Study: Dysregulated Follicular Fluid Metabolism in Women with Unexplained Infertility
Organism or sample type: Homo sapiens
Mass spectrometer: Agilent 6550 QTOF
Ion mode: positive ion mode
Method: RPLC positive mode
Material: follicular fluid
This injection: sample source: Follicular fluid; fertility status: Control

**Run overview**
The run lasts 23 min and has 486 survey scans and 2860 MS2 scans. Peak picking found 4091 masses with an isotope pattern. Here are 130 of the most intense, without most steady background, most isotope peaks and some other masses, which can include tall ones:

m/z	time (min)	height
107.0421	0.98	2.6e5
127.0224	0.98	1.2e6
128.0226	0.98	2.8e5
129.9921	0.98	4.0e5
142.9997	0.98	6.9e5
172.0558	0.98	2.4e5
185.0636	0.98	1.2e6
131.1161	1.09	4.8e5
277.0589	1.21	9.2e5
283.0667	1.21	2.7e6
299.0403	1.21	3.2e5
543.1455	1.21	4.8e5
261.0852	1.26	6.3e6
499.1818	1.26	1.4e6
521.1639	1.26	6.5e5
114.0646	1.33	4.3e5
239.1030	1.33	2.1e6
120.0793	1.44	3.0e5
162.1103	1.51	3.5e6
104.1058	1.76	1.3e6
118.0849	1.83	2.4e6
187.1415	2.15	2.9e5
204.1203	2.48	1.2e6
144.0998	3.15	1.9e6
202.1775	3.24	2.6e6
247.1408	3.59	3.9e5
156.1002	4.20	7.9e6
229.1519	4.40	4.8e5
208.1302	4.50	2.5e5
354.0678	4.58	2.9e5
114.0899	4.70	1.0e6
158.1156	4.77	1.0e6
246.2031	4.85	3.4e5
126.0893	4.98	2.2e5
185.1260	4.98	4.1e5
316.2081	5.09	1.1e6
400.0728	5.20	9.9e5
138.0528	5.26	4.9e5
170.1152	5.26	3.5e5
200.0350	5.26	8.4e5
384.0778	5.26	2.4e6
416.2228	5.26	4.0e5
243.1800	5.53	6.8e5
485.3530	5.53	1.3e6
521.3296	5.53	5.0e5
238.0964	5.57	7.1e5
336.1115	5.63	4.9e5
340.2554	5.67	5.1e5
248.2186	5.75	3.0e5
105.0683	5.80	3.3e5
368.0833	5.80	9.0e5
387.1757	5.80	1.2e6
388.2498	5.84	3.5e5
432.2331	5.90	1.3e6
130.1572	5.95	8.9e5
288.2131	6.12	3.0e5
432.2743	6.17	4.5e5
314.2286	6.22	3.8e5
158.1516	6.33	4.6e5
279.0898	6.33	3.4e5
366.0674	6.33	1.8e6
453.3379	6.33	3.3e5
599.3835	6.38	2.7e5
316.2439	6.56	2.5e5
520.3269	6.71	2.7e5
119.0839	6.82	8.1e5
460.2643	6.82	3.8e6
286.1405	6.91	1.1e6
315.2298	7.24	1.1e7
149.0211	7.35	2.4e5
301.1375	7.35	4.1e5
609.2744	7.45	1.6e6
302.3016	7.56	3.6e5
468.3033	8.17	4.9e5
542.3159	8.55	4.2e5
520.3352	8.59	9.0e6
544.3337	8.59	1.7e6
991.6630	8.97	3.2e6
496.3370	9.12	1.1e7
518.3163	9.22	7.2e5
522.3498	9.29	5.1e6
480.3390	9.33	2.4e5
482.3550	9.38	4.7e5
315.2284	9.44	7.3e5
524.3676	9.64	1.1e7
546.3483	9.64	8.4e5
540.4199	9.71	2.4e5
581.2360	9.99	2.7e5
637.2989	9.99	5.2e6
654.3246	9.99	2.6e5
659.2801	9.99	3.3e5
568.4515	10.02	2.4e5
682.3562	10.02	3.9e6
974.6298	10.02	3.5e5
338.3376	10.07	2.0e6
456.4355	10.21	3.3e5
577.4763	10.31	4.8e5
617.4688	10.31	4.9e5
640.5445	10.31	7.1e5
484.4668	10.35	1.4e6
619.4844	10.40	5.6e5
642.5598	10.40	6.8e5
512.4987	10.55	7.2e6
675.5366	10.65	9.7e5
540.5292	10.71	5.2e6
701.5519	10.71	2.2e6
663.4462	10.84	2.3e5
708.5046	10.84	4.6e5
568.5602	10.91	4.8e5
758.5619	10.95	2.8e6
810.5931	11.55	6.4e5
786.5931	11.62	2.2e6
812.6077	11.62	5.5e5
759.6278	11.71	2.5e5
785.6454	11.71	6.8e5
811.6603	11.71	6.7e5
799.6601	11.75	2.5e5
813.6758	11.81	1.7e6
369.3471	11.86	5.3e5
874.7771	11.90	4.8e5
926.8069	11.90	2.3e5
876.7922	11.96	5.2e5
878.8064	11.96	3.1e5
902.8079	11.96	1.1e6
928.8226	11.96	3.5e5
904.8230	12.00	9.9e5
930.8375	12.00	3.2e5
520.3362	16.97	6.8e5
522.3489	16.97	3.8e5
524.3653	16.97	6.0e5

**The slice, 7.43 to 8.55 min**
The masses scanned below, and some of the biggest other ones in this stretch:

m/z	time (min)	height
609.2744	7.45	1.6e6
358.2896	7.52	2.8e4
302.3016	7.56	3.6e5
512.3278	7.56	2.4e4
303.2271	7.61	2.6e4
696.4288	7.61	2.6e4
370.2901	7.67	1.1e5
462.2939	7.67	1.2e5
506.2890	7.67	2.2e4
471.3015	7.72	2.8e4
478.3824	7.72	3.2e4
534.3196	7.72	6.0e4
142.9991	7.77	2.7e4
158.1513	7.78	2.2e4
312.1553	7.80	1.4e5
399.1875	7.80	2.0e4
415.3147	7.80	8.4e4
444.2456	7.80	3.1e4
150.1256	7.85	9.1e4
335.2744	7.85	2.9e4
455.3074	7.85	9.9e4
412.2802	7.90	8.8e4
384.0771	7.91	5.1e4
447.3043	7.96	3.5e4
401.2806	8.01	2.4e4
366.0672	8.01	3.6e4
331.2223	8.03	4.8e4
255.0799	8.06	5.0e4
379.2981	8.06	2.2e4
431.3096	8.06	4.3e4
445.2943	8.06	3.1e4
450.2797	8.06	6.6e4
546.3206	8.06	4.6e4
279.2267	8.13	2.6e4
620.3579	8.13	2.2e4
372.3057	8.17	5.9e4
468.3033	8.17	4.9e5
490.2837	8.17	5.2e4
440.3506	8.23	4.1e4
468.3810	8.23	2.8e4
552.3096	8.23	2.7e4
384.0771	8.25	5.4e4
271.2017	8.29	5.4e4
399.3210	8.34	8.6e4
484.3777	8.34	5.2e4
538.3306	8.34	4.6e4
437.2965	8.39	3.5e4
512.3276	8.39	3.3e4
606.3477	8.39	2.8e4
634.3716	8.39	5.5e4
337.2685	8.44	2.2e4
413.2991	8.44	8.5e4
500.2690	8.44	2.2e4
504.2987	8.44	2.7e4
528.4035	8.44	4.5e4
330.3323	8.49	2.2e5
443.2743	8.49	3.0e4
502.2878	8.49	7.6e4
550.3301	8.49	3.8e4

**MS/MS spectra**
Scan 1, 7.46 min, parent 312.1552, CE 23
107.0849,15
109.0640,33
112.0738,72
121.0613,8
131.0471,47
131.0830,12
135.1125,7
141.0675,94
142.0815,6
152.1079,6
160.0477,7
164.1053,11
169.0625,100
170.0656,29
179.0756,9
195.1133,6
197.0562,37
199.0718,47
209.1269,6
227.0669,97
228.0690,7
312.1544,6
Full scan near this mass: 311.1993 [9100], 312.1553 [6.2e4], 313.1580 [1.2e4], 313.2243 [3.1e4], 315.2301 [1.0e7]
Tentative composition C19H22NO3+. A better scan would help confirm this. Some main peaks are unassigned, so the spectrum may be mixed.

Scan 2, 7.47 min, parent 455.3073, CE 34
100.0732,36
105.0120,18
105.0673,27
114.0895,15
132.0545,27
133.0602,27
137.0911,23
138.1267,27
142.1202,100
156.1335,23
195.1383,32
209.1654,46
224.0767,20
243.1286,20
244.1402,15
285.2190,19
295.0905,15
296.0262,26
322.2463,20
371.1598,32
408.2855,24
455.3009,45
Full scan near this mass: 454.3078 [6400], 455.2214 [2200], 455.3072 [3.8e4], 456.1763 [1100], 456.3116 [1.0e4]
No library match. No confident formula. Low-mass fragments fit 138.1267 C9H16N+.

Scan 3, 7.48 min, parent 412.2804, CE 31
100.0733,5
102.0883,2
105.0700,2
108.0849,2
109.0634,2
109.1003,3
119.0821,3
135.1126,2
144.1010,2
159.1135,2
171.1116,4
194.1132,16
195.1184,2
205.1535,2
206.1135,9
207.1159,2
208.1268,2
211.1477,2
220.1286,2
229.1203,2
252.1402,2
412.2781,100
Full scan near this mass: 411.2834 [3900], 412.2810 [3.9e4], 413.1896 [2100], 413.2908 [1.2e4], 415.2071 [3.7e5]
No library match. No confident formula. Low-mass fragments fit 144.1010 C7H14NO2+, 109.1003 C8H13+.

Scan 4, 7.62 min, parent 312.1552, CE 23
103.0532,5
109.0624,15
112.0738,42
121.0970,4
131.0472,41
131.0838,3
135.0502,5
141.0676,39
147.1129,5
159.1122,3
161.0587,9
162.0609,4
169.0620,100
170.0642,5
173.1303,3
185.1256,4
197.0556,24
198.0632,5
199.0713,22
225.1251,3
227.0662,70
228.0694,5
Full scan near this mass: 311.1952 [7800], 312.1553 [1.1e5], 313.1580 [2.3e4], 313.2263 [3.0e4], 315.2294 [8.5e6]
Tentative composition C19H22NO3+. A better scan would help confirm this. Some main peaks are unassigned, so the spectrum may be mixed.

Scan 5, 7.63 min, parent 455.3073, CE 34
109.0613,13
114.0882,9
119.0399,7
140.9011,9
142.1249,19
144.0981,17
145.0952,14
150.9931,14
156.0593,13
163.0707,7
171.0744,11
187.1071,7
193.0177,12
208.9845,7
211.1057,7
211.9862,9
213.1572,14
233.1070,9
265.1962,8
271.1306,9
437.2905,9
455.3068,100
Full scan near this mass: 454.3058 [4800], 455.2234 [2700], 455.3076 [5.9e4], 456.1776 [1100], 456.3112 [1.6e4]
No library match. No confident formula. Low-mass fragments fit 171.0744 C7H11N2O3+, 145.0952 C6H13N2O2+.

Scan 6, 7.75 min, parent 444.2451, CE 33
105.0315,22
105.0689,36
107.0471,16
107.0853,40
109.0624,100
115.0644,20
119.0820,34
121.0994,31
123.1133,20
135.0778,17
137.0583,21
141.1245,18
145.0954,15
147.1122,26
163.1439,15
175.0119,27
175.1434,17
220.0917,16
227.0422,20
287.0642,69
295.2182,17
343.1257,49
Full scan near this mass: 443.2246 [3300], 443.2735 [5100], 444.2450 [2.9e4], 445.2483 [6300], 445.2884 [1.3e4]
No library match. No confident formula. Low-mass fragments fit 145.0954 C6H13N2O2+, 121.0994 C9H13+, 107.0853 C8H11+, 105.0689 C8H9+.

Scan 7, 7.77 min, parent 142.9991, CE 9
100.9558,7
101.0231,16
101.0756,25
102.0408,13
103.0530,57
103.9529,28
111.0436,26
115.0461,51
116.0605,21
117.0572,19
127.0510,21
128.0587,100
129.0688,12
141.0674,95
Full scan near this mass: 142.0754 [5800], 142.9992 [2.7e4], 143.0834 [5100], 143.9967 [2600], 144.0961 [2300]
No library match. No confident formula.

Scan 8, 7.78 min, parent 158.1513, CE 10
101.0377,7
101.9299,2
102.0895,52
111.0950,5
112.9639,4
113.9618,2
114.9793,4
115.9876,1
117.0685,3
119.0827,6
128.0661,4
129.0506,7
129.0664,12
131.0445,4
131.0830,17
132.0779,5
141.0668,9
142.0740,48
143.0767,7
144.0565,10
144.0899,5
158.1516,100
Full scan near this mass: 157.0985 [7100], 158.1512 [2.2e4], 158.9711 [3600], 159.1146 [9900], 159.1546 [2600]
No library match. No confident formula. Precursor loses C4H8 to 102.0895.

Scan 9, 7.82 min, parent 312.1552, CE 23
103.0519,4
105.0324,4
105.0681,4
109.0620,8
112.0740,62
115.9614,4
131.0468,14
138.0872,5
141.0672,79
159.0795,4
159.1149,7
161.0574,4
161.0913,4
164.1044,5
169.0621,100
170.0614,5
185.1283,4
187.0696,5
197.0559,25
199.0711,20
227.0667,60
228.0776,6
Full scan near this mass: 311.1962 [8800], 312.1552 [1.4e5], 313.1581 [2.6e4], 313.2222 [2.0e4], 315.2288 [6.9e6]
The ion is C19H22NO3+. A better scan would help confirm this. Some main peaks are unassigned, so the spectrum may be mixed.

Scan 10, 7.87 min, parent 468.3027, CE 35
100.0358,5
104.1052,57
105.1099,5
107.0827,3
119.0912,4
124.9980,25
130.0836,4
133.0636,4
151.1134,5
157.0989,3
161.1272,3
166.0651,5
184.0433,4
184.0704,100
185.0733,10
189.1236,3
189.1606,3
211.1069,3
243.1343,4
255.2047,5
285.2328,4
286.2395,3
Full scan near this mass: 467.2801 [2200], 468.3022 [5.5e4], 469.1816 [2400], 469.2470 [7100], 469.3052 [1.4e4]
Lipid: LPC 14:0 (C22H46NO7P, [M+H]+).
Annotated peaks: 104.1052: C5H14NO+; 124.9980: C2H6O4P+; 243.1343: C9H24O5P+

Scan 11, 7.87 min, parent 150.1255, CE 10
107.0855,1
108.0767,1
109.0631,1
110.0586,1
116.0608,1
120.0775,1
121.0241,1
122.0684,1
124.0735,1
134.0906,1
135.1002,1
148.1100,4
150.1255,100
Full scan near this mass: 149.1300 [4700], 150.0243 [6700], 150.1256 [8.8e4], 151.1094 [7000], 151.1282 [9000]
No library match. No confident formula. Low-mass fragments fit 148.1100 C10H14N+, 135.1002 C6H15O3+.

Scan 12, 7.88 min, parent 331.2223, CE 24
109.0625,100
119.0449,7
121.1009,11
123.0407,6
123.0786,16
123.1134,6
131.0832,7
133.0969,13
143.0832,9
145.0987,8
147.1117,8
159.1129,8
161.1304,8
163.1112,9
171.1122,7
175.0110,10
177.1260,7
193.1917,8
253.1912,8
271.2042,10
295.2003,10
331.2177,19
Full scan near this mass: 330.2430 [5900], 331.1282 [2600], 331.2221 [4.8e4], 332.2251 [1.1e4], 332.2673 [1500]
The ion is C21H31O3+. A better scan would help confirm this. Some main peaks are unassigned, so the spectrum may be mixed.

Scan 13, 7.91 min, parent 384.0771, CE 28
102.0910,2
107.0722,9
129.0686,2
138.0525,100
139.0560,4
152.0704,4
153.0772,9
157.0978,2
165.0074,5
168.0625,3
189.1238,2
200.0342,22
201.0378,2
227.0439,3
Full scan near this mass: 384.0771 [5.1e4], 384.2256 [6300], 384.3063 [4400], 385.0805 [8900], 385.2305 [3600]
[M+H]+ of C16H15F2N3O4S; best candidate, uncertain: Pantoprazole, COc1ccnc(CS(=O)c2nc3cc(OC(F)F)ccc3[nH]2)c1OC. Some main peaks are unassigned, so the spectrum may be mixed.

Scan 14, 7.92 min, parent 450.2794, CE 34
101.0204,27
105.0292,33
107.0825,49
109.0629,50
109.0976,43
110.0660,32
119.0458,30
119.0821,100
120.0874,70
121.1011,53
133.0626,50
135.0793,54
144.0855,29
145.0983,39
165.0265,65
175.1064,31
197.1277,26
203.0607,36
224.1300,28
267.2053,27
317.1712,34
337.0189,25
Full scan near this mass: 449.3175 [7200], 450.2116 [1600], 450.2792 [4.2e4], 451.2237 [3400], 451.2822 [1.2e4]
Tentative composition C23H41NNaO6+.
Annotated peaks: 101.0204: C2H6NaO3+; 109.0629: C7H9O+; 119.0458: C6H8NaO+; 121.1011: C9H13+; 135.0793: C9H11O+; 317.1712: C17H26NaO4+ (C6H15NO2 lost)

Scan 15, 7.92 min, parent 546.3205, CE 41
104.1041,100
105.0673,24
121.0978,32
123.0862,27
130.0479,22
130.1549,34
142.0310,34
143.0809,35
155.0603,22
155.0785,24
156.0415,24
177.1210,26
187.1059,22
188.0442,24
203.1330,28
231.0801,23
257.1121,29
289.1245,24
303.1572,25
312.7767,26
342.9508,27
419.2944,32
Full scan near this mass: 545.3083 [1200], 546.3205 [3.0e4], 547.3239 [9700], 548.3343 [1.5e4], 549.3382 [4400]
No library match. No confident formula. Low-mass fragments fit 130.0479 C5H8NO3+.

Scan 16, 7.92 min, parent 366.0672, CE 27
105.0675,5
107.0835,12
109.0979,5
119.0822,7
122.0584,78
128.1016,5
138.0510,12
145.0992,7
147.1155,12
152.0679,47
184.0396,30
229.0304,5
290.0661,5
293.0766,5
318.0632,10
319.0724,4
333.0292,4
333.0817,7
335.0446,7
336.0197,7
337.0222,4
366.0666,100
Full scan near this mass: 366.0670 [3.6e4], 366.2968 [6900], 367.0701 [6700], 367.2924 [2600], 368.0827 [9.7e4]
The ion is C16H14F2N3O3S+. Likely class: Benzimidazoles. A better scan would help confirm this.
Annotated peaks: 122.0584: C7H8NO+; 145.0992: C11H13+; 184.0396: C8H7FNO3+ (C8H7FN2S lost); 366.0666: precursor

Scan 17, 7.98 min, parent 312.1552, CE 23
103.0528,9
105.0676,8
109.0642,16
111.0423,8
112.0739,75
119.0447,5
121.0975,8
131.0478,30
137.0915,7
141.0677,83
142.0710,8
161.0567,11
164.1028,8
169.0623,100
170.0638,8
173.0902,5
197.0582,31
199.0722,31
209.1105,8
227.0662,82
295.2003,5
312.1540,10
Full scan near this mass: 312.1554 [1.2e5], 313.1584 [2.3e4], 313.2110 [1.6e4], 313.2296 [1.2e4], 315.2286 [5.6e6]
Tentative composition C19H22NO3+. A better scan would help confirm this. Some main peaks are unassigned, so the spectrum may be mixed.

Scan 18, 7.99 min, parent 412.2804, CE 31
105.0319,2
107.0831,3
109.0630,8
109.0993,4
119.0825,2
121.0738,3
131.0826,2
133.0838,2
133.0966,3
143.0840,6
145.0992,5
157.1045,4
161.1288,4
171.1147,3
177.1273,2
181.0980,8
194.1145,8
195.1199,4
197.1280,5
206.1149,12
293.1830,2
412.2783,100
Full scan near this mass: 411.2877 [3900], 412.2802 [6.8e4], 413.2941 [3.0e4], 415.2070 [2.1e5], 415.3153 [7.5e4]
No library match. No confident formula. Low-mass fragments fit 171.1147 C13H15+, 145.0992 C11H13+, 143.0840 C11H11+.

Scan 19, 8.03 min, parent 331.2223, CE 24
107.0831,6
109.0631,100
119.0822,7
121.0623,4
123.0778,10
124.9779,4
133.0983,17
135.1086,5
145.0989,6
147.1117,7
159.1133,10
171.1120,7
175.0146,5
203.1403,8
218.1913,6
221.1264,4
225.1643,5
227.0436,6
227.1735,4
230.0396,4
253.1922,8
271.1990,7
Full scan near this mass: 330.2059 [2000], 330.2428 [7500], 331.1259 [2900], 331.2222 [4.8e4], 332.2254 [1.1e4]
[M+H]+ of C21H30O3; best candidate, uncertain: hydroxyprogesterone, CC(=O)C1(O)CCC2C3CCC4=CC(=O)CCC4(C)C3CCC21C. A better scan would help confirm this.
Chance of each structure for C21H30O3 [M+H]+: hydroxyprogesterone, CC(=O)C1(O)CCC2C3CCC4=CC(=O)CCC4(C)C3CCC21C 0.52; 16alpha-hydroxyprogesterone, CC(=O)C1C(O)CC2C3CCC4=CC(=O)CCC4(C)C3CCC21C 0.10; CC(=O)C1CCC2(O)C3CCC4=CC(=O)CCC4(C)C3CCC12C 0.05; CC(=O)C1(O)CC(C)C2C3CCC4=CC(=O)CCC4C3CCC21C 0.04; 15beta-Hydroxyprogesterone, CC(=O)C1CC(O)C2C3CCC4=CC(=O)CCC4(C)C3CCC12C 0.03; none of these 0.26
Annotated peaks: 109.0631: C7H9O+; 203.1403: C14H19O+ (C7H12O2 lost); 253.1922: C19H25+ (C2H6O3 lost)

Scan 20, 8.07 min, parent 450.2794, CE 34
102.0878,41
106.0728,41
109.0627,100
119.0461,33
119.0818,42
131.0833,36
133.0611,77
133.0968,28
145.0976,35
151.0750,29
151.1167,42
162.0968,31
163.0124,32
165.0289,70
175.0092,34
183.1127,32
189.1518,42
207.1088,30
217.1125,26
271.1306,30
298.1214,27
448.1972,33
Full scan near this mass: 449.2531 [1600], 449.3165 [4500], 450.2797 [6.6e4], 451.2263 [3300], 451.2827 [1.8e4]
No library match. No confident formula. Low-mass fragments fit 151.0750 C9H11O2+.

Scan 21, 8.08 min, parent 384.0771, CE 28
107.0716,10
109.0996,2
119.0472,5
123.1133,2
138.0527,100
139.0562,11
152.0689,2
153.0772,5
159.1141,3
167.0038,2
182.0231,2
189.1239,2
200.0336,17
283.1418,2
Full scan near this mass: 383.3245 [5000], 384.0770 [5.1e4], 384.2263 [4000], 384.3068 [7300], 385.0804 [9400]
[M+H]+ of C16H15F2N3O4S; best candidate, uncertain: Pantoprazole, COc1ccnc(CS(=O)c2nc3cc(OC(F)F)ccc3[nH]2)c1OC. Some main peaks are unassigned, so the spectrum may be mixed.

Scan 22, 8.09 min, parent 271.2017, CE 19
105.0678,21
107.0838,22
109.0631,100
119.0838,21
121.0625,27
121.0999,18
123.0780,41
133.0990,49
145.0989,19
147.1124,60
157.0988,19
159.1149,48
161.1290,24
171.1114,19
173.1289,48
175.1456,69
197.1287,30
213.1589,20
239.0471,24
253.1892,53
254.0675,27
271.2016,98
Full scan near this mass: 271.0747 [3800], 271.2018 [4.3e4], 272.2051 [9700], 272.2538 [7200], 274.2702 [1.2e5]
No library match. No confident formula. Low-mass fragments fit 121.0999 C9H13+, 119.0838 C9H11+, 107.0838 C8H11+.

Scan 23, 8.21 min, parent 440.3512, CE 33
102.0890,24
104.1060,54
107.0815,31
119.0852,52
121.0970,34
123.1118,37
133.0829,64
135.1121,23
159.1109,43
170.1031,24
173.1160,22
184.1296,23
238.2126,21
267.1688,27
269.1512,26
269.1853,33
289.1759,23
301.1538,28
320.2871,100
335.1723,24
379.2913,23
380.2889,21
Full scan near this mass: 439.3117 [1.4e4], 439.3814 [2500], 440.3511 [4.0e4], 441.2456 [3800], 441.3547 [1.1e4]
Tentative composition C29H46NO2+. A better scan would help confirm this. Some main peaks are unassigned, so the spectrum may be mixed.

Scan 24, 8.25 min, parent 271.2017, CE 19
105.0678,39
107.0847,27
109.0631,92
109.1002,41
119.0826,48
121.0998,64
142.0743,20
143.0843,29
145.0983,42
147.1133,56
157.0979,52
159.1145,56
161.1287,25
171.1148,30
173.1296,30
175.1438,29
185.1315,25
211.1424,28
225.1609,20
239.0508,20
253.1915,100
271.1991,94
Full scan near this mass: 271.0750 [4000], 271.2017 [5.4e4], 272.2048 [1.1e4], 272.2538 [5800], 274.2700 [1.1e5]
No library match. Ranked ion formulas (unconfirmed): C17H28NaO+ 0.35. Precursor loses H2O to 253.1915, C2H6O to 225.1609. Low-mass fragments fit 171.1148 C13H15+, 121.0998 C9H13+, 109.1002 C8H13+, 107.0847 C8H11+.

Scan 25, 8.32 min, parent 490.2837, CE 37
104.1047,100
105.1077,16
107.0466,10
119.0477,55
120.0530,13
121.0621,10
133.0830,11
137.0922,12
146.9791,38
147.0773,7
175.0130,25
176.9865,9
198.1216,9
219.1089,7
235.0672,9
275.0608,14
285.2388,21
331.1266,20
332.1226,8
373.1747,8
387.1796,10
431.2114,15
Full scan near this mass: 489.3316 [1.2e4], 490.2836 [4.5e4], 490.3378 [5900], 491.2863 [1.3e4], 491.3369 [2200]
This mass peaks at the same time as that of scan 10, and the two masses fit one molecule, C22H46NO7P, as [M+H]+ there and [M+Na]+ here. That would make the ion C22H46NNaO7P+.

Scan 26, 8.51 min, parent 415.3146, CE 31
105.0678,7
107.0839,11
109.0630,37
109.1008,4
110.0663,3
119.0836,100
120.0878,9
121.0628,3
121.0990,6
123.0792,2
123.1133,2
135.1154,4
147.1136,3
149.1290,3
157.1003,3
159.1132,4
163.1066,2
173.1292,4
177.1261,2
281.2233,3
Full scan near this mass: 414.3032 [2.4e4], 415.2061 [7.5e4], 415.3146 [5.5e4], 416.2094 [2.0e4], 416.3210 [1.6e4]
C27H43O3+; most likely C27H42O3 as [M+H]+. No structure assigned. The spectrum may be mixed.
Chance of each structure for C27H42O3 [M+H]+: Smilagenone, CC1CCC2(OC1)OC1CC3C4CCC5CC(=O)CCC5(C)C4CCC3(C)C1C2C 0.15; CC1CCC2(OC1)OC1CC3C4CCC5CCCCC5(C)C4C(=O)CC3(C)C1C2C 0.04; none of these 0.81
Annotated peaks: 107.0839: C8H11+; 109.0630: C7H9O+; 119.0836: C9H11+

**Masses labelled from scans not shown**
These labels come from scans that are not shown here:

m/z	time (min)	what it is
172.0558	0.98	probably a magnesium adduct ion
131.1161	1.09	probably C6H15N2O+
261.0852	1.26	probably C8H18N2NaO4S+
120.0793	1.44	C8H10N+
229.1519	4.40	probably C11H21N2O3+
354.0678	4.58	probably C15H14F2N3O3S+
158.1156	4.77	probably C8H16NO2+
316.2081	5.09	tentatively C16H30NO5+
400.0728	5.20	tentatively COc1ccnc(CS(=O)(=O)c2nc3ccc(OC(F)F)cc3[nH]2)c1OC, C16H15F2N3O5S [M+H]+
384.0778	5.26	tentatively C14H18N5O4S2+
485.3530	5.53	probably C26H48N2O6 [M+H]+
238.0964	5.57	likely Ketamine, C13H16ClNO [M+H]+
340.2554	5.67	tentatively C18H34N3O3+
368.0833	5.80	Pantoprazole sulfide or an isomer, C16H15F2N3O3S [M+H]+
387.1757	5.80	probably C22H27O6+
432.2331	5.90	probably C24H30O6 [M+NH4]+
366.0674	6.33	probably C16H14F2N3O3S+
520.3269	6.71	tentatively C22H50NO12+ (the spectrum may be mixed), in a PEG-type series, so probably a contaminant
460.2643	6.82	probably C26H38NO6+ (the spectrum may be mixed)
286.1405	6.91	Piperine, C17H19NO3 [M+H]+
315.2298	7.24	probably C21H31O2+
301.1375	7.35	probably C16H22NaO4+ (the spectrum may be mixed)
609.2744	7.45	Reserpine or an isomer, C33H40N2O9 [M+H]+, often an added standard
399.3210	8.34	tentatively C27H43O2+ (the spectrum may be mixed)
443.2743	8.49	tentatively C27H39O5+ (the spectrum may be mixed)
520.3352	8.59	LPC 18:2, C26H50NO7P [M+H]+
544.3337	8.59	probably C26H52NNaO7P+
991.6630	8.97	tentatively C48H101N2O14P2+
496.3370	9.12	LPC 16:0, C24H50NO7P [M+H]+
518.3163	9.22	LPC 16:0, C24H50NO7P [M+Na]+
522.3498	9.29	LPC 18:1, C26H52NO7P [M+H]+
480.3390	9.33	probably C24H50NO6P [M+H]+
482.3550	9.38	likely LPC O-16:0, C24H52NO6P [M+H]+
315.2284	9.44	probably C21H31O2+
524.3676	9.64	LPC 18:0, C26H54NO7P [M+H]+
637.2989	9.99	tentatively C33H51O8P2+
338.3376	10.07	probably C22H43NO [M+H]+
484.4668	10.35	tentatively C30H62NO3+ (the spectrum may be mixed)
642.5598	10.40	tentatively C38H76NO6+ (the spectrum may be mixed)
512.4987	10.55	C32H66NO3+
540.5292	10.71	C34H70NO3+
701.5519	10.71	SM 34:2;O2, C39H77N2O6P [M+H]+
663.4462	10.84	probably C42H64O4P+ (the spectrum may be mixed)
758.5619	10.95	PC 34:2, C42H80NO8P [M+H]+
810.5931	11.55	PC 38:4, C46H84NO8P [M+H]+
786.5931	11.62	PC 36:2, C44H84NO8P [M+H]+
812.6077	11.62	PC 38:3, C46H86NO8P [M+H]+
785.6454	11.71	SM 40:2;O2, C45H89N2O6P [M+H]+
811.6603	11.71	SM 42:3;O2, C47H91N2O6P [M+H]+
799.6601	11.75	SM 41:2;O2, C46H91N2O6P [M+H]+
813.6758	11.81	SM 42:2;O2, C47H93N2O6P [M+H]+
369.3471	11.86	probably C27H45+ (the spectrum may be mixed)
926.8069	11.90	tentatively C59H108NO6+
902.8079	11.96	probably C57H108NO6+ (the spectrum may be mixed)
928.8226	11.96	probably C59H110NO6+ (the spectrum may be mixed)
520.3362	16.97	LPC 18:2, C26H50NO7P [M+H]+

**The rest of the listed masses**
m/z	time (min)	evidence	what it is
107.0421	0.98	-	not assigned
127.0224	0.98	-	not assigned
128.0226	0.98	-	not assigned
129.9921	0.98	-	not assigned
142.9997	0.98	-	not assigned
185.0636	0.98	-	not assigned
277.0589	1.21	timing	probably [M+K]+ of the molecule that gives 261.0852 (C8H18N2O4S)
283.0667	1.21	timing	probably [M+2Na-H]+ of the molecule that gives 261.0852 (C8H18N2O4S)
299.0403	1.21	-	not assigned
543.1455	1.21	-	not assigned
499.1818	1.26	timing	probably [2M+Na]+ of the molecule that gives 261.0852 (C8H18N2O4S)
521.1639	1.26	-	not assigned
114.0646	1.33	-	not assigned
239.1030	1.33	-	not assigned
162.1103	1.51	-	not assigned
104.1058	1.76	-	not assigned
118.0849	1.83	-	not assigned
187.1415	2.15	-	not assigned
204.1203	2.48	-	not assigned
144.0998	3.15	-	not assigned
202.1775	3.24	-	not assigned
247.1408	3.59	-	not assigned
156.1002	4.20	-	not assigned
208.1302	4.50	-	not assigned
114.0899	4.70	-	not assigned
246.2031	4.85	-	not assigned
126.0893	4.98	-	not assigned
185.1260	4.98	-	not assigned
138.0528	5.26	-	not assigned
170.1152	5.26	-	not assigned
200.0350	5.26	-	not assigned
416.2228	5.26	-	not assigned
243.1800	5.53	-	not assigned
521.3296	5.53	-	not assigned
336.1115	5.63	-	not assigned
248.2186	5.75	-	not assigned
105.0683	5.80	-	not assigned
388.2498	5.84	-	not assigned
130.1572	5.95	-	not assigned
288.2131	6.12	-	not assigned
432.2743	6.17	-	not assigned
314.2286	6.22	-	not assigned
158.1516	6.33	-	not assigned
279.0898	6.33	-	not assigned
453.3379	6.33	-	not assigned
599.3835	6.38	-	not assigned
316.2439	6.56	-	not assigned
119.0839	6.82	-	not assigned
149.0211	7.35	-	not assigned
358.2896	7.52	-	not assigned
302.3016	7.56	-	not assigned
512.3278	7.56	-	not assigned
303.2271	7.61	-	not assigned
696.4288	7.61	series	probably a PEG-type polymer or detergent, in a series with steps of C2H4O
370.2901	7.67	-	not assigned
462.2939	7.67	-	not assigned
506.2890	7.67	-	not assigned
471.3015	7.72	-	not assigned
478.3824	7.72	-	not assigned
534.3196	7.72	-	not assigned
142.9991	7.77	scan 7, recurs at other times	not assigned (perhaps background, or a peak's tail)
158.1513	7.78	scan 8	not assigned
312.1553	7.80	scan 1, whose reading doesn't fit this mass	not assigned
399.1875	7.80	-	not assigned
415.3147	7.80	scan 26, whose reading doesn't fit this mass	not assigned
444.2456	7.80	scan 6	not assigned
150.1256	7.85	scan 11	not assigned
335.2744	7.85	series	probably a PEG-type polymer or detergent, in a series with steps of C2H4O
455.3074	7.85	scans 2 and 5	not assigned
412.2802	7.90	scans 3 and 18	not assigned
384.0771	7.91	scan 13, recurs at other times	tentatively Pantoprazole, C16H15F2N3O4S [M+H]+ (the spectrum may be mixed) (perhaps background, or a peak's tail)
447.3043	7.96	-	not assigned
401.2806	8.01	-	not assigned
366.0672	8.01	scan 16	probably C16H14F2N3O3S+
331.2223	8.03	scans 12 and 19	tentatively hydroxyprogesterone, C21H30O3 [M+H]+
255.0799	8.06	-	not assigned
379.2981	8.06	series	probably a PEG-type polymer or detergent, in a series with steps of C2H4O
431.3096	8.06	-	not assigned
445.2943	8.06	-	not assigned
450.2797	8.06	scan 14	tentatively C23H41NNaO6+
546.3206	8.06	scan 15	not assigned
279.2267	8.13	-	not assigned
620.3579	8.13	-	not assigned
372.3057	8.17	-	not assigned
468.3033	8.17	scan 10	LPC 14:0, C22H46NO7P [M+H]+
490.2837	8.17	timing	probably [M+Na]+ of the molecule that gives 468.3033 (LPC 14:0)
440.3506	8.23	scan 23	tentatively C29H46NO2+ (the spectrum may be mixed), in a PEG-type series, so probably a contaminant
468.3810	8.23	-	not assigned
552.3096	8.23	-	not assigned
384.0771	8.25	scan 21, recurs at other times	tentatively Pantoprazole, C16H15F2N3O4S [M+H]+ (the spectrum may be mixed) (perhaps background, or a peak's tail)
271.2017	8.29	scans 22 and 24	not assigned
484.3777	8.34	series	probably a PEG-type polymer or detergent, in a series with steps of C2H4O
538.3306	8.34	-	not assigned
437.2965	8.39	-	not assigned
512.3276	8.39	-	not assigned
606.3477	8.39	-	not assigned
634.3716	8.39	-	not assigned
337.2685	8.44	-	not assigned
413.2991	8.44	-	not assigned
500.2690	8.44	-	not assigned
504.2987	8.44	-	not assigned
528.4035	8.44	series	probably a PEG-type polymer or detergent, in a series with steps of C2H4O
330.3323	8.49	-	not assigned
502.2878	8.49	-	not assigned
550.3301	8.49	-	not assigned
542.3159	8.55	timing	probably [M+Na]+ of the molecule that gives 520.3352 (LPC 18:2)
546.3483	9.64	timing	probably [M+Na]+ of the molecule that gives 524.3676 (LPC 18:0)
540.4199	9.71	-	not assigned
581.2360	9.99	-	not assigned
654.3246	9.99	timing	probably [M+NH4]+ of the molecule that gives 637.2989 (tentatively C33H50O8P2)
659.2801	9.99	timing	probably [M+Na]+ of the molecule that gives 637.2989 (tentatively C33H50O8P2)
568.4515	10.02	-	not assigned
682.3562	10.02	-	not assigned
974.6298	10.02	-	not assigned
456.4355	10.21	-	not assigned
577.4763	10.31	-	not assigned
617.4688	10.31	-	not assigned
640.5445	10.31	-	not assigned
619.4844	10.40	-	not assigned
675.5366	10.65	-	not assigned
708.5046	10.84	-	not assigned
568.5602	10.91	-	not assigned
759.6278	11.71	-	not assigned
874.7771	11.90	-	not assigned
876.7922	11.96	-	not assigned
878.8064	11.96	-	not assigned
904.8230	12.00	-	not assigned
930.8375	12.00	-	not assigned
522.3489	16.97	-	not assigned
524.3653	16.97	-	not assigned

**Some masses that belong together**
- At 1.26 min, 4 masses probably come from one molecule, C8H18N2O4S: 261.0852 [M+Na]+, 277.0589 [M+K]+, 283.0667 [M+2Na-H]+ and 499.1818 [2M+Na]+.
- At 8.17 min, 2 masses probably come from one molecule, LPC 14:0 (C22H46NO7P): 468.3033 [M+H]+ and 490.2837 [M+Na]+.
- At 8.59 min, 2 masses probably come from one molecule, LPC 18:2 (C26H50NO7P): 520.3352 [M+H]+ and 542.3159 [M+Na]+.
- At 9.64 min, 2 masses probably come from one molecule, LPC 18:0 (C26H54NO7P): 524.3676 [M+H]+ and 546.3483 [M+Na]+.
- At 9.99 min, 3 masses probably come from one molecule, C33H50O8P2: 637.2989 [M+H]+, 659.2801 [M+Na]+ and 654.3246 [M+NH4]+.